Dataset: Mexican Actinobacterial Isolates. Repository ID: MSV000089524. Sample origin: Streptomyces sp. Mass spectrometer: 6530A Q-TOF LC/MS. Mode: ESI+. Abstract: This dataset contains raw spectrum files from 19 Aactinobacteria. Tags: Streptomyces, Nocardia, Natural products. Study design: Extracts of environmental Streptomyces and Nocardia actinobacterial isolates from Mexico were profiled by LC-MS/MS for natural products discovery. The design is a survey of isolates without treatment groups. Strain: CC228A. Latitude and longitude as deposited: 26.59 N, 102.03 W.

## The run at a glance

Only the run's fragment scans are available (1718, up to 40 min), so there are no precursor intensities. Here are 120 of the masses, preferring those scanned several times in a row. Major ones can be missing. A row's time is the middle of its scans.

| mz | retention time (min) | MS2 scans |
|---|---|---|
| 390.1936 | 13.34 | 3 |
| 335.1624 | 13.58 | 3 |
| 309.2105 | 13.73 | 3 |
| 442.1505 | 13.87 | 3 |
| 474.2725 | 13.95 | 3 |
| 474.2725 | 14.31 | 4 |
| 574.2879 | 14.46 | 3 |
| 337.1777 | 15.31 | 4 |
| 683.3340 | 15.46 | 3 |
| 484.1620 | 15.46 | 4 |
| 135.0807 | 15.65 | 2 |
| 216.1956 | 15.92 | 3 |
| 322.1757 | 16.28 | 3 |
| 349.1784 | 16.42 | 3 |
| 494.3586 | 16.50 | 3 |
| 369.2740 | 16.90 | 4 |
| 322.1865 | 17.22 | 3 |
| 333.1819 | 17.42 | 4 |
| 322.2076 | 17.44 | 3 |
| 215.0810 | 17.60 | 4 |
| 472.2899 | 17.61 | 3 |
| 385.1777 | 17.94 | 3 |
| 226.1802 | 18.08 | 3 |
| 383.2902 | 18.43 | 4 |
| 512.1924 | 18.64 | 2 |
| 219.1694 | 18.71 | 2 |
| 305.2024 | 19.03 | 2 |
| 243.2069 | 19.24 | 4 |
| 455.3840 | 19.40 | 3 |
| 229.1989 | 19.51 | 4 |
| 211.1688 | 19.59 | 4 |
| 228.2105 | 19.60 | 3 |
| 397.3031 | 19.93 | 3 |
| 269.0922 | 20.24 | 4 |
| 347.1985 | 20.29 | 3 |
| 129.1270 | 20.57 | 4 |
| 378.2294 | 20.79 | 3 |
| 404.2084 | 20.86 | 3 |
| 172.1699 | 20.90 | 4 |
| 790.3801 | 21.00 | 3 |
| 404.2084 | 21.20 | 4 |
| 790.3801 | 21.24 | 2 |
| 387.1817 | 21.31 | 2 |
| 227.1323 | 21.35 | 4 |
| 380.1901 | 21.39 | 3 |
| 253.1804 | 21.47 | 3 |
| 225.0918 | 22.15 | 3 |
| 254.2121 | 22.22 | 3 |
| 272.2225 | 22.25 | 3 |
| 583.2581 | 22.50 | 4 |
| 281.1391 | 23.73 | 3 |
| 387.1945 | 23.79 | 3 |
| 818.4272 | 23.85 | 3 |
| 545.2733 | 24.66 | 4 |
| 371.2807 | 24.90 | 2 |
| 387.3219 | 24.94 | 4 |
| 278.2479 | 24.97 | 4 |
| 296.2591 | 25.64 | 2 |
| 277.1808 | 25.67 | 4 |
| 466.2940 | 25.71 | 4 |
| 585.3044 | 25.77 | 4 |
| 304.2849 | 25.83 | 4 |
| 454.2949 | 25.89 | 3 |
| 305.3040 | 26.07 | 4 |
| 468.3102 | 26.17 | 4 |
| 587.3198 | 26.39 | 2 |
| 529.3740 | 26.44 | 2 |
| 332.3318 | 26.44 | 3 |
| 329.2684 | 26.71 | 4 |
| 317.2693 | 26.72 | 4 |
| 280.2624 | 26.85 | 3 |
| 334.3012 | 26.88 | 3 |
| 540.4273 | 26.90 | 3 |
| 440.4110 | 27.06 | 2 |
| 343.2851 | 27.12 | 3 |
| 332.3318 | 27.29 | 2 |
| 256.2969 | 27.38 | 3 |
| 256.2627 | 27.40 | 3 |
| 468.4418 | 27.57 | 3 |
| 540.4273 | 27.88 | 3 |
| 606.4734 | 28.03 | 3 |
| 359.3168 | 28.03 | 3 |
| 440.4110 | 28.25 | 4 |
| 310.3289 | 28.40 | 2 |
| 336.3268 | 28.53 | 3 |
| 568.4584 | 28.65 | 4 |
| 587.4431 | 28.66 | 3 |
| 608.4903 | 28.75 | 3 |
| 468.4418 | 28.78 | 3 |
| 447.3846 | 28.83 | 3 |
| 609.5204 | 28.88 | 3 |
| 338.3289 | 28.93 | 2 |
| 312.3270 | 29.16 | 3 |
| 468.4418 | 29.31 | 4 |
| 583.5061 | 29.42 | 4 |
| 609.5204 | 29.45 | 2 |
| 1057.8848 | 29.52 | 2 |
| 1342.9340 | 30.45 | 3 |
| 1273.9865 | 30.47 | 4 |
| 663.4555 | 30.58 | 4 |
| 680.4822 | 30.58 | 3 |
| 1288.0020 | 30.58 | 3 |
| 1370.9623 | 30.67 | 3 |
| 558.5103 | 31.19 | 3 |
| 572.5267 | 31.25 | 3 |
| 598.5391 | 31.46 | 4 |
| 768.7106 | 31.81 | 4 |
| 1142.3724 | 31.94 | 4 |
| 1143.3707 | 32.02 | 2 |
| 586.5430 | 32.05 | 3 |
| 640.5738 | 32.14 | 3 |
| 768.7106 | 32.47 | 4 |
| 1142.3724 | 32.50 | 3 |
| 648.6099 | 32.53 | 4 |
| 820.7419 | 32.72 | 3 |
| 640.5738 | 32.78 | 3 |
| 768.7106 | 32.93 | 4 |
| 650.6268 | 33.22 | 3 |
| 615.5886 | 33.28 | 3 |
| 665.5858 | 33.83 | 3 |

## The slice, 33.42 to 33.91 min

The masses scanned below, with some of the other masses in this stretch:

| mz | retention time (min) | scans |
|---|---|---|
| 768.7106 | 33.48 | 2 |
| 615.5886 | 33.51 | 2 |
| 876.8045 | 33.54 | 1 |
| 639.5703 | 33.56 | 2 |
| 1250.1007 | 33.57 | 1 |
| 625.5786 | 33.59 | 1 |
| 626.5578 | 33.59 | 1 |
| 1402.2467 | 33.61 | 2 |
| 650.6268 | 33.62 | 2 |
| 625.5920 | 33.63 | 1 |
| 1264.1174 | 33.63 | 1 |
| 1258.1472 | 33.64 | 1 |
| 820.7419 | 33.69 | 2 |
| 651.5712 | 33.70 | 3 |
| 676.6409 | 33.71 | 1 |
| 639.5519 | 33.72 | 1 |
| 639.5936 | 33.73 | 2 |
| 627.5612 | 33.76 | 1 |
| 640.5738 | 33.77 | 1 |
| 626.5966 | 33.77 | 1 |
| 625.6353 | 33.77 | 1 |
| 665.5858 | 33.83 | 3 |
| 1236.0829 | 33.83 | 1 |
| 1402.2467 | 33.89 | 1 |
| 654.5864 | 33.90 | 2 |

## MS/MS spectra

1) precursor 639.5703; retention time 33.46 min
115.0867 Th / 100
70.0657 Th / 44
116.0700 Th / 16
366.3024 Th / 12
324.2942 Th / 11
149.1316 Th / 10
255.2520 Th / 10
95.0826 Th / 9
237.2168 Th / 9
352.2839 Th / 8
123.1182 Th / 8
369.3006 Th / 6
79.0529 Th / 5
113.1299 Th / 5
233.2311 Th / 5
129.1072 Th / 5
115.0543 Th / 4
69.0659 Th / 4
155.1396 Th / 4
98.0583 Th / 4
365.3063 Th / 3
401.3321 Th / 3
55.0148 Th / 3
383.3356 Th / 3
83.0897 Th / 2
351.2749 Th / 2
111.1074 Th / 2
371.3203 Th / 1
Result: Likely formula C38H74N2O5 ([M+H]+, ion C38H75N2O5+).
Fragment ions: m/z 70.0657 C4H8N+; m/z 79.0529 C6H7+; m/z 115.0543 C9H7+; m/z 115.0867 C5H11N2O+; m/z 116.0700 C5H10NO2+; m/z 123.1182 C9H15+; m/z 149.1316 C11H17+; m/z 352.2839 C21H38NO3+; m/z 366.3024 C22H40NO3+; m/z 369.3006 C22H41O4+
Candidates for C38H74N2O5 [M+H]+, with the chance of each: 8% CCCCCCCCCCCCCCCCC(=O)OC(CCCCCCCCCCCCC)CC(=O)NC(CCCN)C(=O)O (in silico); 3% CCCCCCCCCCCCCCCCC(=O)OC(CCCCCCCC)CCCCCCC(=O)NC(CCCN)C(=O)O; 3% CC(C)CCCCCCCCCCCCCC(=O)OC(CCCCCCCCCCC(C)C)CC(=O)NC(CCCN)C(=O)O (in silico); 86% other

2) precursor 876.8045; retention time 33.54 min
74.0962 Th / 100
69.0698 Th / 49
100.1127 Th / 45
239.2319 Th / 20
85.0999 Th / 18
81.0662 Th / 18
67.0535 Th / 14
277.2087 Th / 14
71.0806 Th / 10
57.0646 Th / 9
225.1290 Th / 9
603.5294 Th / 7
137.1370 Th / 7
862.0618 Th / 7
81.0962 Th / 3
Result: Tentative composition C55H106NO6+.
Fragment ions: m/z 67.0535 C5H7+; m/z 69.0698 C5H9+; m/z 85.0999 C6H13+; m/z 225.1290 C16H17O+; m/z 603.5294 C39H71O4+

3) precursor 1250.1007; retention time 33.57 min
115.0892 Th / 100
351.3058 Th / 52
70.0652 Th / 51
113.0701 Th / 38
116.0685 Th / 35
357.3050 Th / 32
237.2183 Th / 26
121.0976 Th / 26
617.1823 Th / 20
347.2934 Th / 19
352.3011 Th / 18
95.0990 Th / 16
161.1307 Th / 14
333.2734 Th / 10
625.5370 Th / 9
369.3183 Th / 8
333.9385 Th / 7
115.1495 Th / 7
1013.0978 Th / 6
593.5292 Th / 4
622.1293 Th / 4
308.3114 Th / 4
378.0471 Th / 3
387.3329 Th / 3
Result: The ion is C74H145N4O10+. This ion alone may not settle the call.
Fragment ions: m/z 70.0652 C4H8N+; m/z 113.0701 C5H9N2O+; m/z 115.1495 C8H19+; m/z 121.0976 C4H13N2O2+; m/z 333.2734 C17H37N2O4+; m/z 351.3058 C26H39+; m/z 352.3011 C25H38N+; m/z 357.3050 C22H37N4+; m/z 369.3183 C26H41O+

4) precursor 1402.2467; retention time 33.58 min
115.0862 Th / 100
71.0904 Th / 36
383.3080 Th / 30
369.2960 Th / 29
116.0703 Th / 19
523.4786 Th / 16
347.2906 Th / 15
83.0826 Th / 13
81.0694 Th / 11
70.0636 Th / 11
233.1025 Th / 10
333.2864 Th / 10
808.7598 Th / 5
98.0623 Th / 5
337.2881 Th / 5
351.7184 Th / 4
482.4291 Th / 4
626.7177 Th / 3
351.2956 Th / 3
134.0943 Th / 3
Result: By mass alone: 116.0703 C5H10NO2+, 115.0862 C5H11N2O+, 70.0636 C4H8N+.

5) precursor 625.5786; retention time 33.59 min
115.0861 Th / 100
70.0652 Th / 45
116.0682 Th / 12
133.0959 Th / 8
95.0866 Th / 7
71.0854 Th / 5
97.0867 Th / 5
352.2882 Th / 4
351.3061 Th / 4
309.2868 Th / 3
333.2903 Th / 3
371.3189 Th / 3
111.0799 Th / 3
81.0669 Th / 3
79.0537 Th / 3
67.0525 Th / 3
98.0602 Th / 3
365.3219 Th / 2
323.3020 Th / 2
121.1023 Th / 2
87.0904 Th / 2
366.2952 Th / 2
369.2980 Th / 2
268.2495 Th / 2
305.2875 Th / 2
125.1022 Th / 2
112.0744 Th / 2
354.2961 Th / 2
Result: By mass alone: 133.0959 C5H13N2O2+, 115.0861 C5H11N2O+, 95.0866 C7H11+, 71.0854 C5H11+, 70.0652 C4H8N+. Often a marker: 70.0652 (proline immonium); isomers are possible.

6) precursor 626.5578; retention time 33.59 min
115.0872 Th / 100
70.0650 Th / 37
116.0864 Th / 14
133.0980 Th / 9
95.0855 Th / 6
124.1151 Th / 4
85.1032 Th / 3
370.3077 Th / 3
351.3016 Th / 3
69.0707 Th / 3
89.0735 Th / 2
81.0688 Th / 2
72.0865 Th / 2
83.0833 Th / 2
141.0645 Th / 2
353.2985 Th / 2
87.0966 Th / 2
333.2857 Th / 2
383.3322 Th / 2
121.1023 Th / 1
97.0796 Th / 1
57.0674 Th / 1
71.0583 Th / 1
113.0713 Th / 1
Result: Tentatively 5-amino-2-(9-undecanoyloxyhenicosanoylamino)pentanoic acid, CCCCCCCCCCCCC(CCCCCCCC(=O)NC(CCCN)C(=O)O)OC(=O)CCCCCCCCCC or a related isomer (C37H72N2O5, [M+H]+). What was isolated is the M+1 isotope of that ion.

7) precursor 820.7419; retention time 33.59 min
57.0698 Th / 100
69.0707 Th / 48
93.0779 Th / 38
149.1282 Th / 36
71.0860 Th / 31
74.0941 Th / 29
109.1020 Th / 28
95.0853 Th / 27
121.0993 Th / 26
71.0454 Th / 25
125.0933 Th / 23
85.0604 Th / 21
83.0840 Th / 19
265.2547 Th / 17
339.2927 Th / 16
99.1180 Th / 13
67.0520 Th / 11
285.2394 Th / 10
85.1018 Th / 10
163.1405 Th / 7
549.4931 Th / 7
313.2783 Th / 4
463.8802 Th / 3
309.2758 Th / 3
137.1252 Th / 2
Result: Tentative composition C51H98NO6+.
Fragment ions: m/z 57.0698 C4H9+; m/z 69.0707 C5H9+; m/z 71.0860 C5H11+; m/z 83.0840 C6H11+; m/z 85.1018 C6H13+; m/z 95.0853 C7H11+; m/z 99.1180 C7H15+; m/z 109.1020 C8H13+; m/z 265.2547 C18H33O+; m/z 285.2394 C17H33O3+; m/z 549.4931 C35H65O4+

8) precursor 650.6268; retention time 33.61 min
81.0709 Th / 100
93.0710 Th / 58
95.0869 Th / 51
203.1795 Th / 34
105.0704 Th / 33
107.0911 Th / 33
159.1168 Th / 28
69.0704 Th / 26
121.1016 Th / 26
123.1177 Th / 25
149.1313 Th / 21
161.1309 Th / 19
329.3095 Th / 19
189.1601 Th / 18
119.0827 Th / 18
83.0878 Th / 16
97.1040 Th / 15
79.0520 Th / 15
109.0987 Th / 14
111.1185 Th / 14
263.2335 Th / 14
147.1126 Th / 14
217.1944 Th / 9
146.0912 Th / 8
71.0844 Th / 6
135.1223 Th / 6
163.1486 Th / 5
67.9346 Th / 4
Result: By mass alone: 123.1177 C9H15+, 111.1185 C8H15+, 95.0869 C7H11+, 93.0710 C7H9+, 81.0709 C6H9+, 71.0844 C5H11+, 69.0704 C5H9+.

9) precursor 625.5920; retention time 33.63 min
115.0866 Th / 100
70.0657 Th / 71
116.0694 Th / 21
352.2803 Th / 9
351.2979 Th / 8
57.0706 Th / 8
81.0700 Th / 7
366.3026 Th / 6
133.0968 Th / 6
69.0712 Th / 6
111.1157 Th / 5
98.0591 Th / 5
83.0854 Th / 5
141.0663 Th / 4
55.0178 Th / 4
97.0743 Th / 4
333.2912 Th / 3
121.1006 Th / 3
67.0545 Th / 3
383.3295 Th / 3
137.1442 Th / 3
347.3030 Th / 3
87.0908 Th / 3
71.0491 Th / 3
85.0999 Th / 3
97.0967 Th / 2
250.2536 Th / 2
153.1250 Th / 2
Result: Tentative formulas, best first: C38H77N2O4+ 0.13. By mass alone: 116.0694 C5H10NO2+, 115.0866 C5H11N2O+, 111.1157 C8H15+, 70.0657 C4H8N+, 69.0712 C5H9+, 57.0706 C4H9+. Often a marker: 70.0657 (proline immonium); isomers are possible.

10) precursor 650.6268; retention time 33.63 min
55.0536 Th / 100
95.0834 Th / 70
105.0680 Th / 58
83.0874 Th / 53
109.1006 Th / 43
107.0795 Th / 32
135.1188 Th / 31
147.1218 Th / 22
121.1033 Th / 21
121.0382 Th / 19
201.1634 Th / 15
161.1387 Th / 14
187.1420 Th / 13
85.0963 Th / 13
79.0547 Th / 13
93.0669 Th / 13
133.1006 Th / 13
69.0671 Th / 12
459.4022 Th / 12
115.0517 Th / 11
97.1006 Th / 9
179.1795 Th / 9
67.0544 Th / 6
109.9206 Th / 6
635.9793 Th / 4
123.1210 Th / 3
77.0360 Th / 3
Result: By mass alone: 135.1188 C10H15+, 97.1006 C7H13+, 83.0874 C6H11+, 55.0536 C4H7+.

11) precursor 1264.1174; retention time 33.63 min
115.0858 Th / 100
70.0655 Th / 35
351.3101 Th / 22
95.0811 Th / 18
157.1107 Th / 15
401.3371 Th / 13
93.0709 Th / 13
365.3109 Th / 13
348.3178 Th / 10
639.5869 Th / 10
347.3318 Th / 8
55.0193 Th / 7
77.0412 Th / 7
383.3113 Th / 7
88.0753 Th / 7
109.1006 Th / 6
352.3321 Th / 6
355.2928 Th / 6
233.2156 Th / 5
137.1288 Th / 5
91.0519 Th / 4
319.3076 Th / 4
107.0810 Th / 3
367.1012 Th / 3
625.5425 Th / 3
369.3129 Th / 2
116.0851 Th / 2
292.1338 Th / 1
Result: By mass alone: 115.0858 C5H11N2O+, 93.0709 C7H9+, 88.0753 C4H10NO+, 70.0655 C4H8N+, 55.0193 C3H3O+. Often a marker: 70.0655 (proline immonium); isomers are possible.

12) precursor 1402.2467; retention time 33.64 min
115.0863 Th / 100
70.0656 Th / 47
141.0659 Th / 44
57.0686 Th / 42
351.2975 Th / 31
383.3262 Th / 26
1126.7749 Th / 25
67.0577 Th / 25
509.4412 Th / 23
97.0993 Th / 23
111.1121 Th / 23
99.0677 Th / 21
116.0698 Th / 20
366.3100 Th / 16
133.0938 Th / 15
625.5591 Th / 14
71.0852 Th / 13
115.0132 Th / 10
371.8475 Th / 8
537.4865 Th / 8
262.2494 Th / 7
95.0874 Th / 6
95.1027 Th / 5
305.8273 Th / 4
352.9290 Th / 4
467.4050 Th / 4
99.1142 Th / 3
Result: By mass alone: 116.0698 C5H10NO2+, 115.0863 C5H11N2O+, 95.0874 C7H11+, 71.0852 C5H11+, 70.0656 C4H8N+, 57.0686 C4H9+. Often a marker: 70.0656 (proline immonium); isomers are possible.

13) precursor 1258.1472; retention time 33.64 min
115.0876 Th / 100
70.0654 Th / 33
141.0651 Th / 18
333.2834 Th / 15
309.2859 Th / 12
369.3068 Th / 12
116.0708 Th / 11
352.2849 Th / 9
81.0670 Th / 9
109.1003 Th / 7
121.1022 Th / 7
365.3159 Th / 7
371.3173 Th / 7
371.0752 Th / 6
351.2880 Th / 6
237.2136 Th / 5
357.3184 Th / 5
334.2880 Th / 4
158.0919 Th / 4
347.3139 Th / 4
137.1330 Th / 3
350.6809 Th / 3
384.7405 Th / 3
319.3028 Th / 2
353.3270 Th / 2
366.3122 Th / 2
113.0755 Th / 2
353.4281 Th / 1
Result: By mass alone: 121.1022 C9H13+, 116.0708 C5H10NO2+, 115.0876 C5H11N2O+, 70.0654 C4H8N+. Often a marker: 70.0654 (proline immonium); isomers are possible.

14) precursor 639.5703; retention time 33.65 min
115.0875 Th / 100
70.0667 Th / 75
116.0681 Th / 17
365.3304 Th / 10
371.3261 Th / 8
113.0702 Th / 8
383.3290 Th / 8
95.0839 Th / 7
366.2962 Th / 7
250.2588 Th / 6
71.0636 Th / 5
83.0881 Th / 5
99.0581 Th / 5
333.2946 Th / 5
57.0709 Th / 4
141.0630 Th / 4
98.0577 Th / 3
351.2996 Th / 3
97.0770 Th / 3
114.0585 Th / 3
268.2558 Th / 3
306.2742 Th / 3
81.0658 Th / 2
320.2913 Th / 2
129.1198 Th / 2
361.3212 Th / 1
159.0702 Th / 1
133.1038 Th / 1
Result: Likely formula C38H74N2O5 ([M+H]+, ion C38H75N2O5+).
Fragment ions: m/z 57.0709 C4H9+; m/z 70.0667 C4H8N+; m/z 95.0839 C7H11+; m/z 113.0702 C5H9N2O+; m/z 115.0875 C5H11N2O+; m/z 371.3261 C21H43N2O3+; m/z 383.3290 C22H43N2O3+
Candidates for C38H74N2O5 [M+H]+, with the chance of each: 8% CCCCCCCCCCCCCCCCC(=O)OC(CCCCCCCCCCCCC)CC(=O)NC(CCCN)C(=O)O (in silico); 3% CCCCCCCCCCCCCCCCC(=O)OC(CCCCCCCC)CCCCCCC(=O)NC(CCCN)C(=O)O; 3% CC(C)CCCCCCCCCCCCCC(=O)OC(CCCCCCCCCCC(C)C)CC(=O)NC(CCCN)C(=O)O (in silico); 86% other

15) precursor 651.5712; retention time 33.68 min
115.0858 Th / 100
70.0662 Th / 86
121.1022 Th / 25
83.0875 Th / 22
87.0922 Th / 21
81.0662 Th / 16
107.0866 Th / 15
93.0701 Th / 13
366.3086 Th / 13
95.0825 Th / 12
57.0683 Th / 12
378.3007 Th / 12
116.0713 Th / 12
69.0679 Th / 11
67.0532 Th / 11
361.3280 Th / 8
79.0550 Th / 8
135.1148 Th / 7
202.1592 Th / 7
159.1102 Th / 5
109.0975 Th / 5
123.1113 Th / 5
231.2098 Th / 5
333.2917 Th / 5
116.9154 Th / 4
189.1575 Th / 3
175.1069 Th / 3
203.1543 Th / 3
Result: Likely formula C39H74N2O5 ([M+H]+, ion C39H75N2O5+). A better scan would help confirm this.
Fragment ions: m/z 57.0683 C4H9+; m/z 67.0532 C5H7+; m/z 70.0662 C4H8N+; m/z 79.0550 C6H7+; m/z 87.0922 C4H11N2+; m/z 93.0701 C7H9+; m/z 107.0866 C8H11+; m/z 115.0858 C5H11N2O+; m/z 116.0713 C5H10NO2+; m/z 121.1022 C9H13+; m/z 135.1148 C5H15N2O2+; m/z 202.1592 C14H20N+; m/z 231.2098 C17H27+; m/z 333.2917 C21H37N2O+; m/z 361.3280 C21H45O4+; m/z 378.3007 C23H40NO3+
Candidates for C39H74N2O5 [M+H]+, with the chance of each: 11% CCCCCCC=CCCCCCCCC(=O)OC(CCCCCCCCC)CCCCCCCC(=O)NC(CCCN)C(=O)O; 3% CCCCCCCCC=CCCCC(CCCCCCCC(=O)NC(CCCN)C(=O)O)OC(=O)CCCCCCCCCCC; 86% other

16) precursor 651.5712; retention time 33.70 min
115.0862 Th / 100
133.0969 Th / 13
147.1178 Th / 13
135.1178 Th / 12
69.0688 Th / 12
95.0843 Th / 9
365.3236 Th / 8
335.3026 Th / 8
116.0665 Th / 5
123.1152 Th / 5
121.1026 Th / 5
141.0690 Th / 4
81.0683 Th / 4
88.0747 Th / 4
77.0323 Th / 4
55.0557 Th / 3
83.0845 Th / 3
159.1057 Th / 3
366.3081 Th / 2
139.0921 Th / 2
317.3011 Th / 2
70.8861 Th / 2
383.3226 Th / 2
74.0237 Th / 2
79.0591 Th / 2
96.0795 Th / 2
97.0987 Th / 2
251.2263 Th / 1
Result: Likely formula C39H74N2O5 ([M+H]+, ion C39H75N2O5+). Likely class: Carboxylic acids and derivatives. A better scan would help confirm this.
Fragment ions: m/z 69.0688 C5H9+; m/z 95.0843 C7H11+; m/z 115.0862 C5H11N2O+; m/z 121.1026 C9H13+; m/z 123.1152 C9H15+; m/z 133.0969 C5H13N2O2+; m/z 135.1178 C10H15+; m/z 141.0690 C11H9+; m/z 147.1178 C11H15+; m/z 335.3026 C21H39N2O+
Candidates for C39H74N2O5 [M+H]+, with the chance of each: 11% CCCCCCC=CCCCCCCCC(=O)OC(CCCCCCCCC)CCCCCCCC(=O)NC(CCCN)C(=O)O; 3% CCCCCCCCC=CCCCC(CCCCCCCC(=O)NC(CCCN)C(=O)O)OC(=O)CCCCCCCCCCC; 86% other

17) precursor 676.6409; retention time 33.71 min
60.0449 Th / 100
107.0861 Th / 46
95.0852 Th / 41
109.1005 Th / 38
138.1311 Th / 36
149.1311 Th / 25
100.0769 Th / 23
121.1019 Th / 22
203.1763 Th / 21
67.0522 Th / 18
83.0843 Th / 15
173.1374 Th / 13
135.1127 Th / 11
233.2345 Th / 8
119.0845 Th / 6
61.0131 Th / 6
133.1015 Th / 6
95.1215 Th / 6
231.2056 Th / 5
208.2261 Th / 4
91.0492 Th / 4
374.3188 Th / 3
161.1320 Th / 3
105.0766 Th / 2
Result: By mass alone: 121.1019 C9H13+, 83.0843 C6H11+, 60.0449 C2H6NO+.

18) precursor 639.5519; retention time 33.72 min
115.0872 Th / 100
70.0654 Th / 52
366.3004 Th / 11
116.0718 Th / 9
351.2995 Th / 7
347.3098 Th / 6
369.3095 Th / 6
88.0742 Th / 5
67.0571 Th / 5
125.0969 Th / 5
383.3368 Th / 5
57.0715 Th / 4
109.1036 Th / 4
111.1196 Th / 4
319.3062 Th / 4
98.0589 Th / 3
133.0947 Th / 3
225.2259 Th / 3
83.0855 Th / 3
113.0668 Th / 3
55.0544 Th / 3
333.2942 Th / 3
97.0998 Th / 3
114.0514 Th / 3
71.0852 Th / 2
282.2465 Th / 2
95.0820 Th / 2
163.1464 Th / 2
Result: By mass alone: 116.0718 C5H10NO2+, 115.0872 C5H11N2O+, 88.0742 C4H10NO+, 70.0654 C4H8N+. Often a marker: 70.0654 (proline immonium); isomers are possible.

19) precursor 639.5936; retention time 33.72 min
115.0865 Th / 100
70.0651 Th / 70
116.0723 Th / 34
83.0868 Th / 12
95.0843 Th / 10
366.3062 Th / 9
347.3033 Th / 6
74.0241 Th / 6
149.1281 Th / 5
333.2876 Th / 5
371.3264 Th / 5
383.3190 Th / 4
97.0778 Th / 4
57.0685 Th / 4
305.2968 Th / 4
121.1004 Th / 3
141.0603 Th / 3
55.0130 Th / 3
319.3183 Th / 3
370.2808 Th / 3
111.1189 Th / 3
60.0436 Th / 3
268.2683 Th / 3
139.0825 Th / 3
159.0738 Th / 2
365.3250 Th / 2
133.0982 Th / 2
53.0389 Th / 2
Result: By mass alone: 116.0723 C5H10NO2+, 115.0865 C5H11N2O+, 83.0868 C6H11+, 74.0241 C2H4NO2+, 70.0651 C4H8N+. Often a marker: 70.0651 (proline immonium); isomers are possible.

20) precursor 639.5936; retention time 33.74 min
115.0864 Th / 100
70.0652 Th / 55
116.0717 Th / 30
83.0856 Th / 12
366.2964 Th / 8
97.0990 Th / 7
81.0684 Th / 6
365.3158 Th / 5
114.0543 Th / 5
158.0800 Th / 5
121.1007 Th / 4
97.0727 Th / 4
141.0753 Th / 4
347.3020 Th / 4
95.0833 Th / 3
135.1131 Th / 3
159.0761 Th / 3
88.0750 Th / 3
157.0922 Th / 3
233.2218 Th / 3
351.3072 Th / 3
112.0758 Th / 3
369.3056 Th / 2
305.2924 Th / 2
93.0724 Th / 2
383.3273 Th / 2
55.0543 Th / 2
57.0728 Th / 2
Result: By mass alone: 116.0717 C5H10NO2+, 115.0864 C5H11N2O+, 83.0856 C6H11+, 70.0652 C4H8N+. Often a marker: 70.0652 (proline immonium); isomers are possible.

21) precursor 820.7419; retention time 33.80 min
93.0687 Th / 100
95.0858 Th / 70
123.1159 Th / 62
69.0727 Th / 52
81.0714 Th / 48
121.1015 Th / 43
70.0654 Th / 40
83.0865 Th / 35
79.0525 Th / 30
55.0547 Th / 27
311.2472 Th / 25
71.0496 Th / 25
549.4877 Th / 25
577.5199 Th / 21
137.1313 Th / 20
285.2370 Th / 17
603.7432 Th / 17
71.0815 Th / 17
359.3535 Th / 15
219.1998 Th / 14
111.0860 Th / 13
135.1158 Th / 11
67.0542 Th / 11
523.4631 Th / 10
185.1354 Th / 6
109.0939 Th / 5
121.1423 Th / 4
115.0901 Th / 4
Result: Tentative composition C51H98NO6+.
Fragment ions: m/z 55.0547 C4H7+; m/z 67.0542 C5H7+; m/z 71.0496 C4H7O+; m/z 79.0525 C6H7+; m/z 81.0714 C6H9+; m/z 83.0865 C6H11+; m/z 93.0687 C7H9+; m/z 95.0858 C7H11+; m/z 121.1015 C9H13+; m/z 123.1159 C9H15+; m/z 135.1158 C10H15+; m/z 137.1313 C10H17+; m/z 359.3535 C22H47O3+; m/z 549.4877 C35H65O4+; m/z 577.5199 C37H69O4+

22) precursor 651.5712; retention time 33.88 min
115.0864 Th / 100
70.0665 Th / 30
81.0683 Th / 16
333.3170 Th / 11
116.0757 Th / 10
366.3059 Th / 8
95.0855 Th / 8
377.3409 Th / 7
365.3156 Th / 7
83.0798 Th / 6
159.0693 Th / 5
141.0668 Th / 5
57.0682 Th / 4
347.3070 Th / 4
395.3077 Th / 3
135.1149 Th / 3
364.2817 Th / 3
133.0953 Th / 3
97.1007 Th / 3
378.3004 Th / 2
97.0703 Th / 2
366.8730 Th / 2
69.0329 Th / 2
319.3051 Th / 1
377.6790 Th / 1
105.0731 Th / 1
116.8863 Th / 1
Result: Tentatively CCCCCCCCC=CCCCCCCCCCCCC(=O)OC(CCCCC)CCCCCC(=O)NC(CCCN)C(=O)O or a related isomer (C39H74N2O5, [M+H]+). Likely class: Carboxylic acids and derivatives.
Fragment ions: m/z 57.0682 C4H9+; m/z 70.0665 C4H8N+; m/z 81.0683 C6H9+; m/z 95.0855 C7H11+; m/z 115.0864 C5H11N2O+; m/z 141.0668 C6H9N2O2+; m/z 333.3170 C23H41O+; m/z 365.3156 C22H41N2O2+

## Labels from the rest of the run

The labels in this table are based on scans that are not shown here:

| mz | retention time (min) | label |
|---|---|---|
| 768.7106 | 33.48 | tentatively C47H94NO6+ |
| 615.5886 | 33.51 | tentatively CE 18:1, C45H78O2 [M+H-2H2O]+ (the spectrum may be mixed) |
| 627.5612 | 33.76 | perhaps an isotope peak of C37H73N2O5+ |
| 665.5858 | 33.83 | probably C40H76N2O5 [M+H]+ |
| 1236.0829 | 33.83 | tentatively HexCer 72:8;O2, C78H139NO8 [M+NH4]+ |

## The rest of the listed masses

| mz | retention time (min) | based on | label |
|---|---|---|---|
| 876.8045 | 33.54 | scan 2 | tentatively C55H106NO6+ |
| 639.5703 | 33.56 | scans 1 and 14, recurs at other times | probably C38H74N2O5 [M+H]+ (perhaps background, or a peak's tail) |
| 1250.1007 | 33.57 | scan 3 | probably C74H145N4O10+ |
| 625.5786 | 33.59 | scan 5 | not assigned |
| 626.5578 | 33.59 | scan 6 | perhaps an isotope peak of C37H73N2O5+ |
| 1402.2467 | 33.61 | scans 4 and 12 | not assigned |
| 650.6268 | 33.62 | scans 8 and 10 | not assigned |
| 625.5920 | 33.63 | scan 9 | not assigned |
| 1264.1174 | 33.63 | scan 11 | not assigned |
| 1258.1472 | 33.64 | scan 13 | not assigned |
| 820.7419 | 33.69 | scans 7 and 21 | tentatively C51H98NO6+ |
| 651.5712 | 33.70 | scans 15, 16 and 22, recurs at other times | tentatively CCCCCCCCC=CCCCCCCCCCCCC(=O)OC(CCCCC)CCCCCC(=O)NC(CCCN)C(=O)O or an isomer, C39H74N2O5 [M+H]+ (perhaps background, or a peak's tail) |
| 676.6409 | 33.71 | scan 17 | not assigned |
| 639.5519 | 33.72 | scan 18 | not assigned |
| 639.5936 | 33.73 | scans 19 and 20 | not assigned |
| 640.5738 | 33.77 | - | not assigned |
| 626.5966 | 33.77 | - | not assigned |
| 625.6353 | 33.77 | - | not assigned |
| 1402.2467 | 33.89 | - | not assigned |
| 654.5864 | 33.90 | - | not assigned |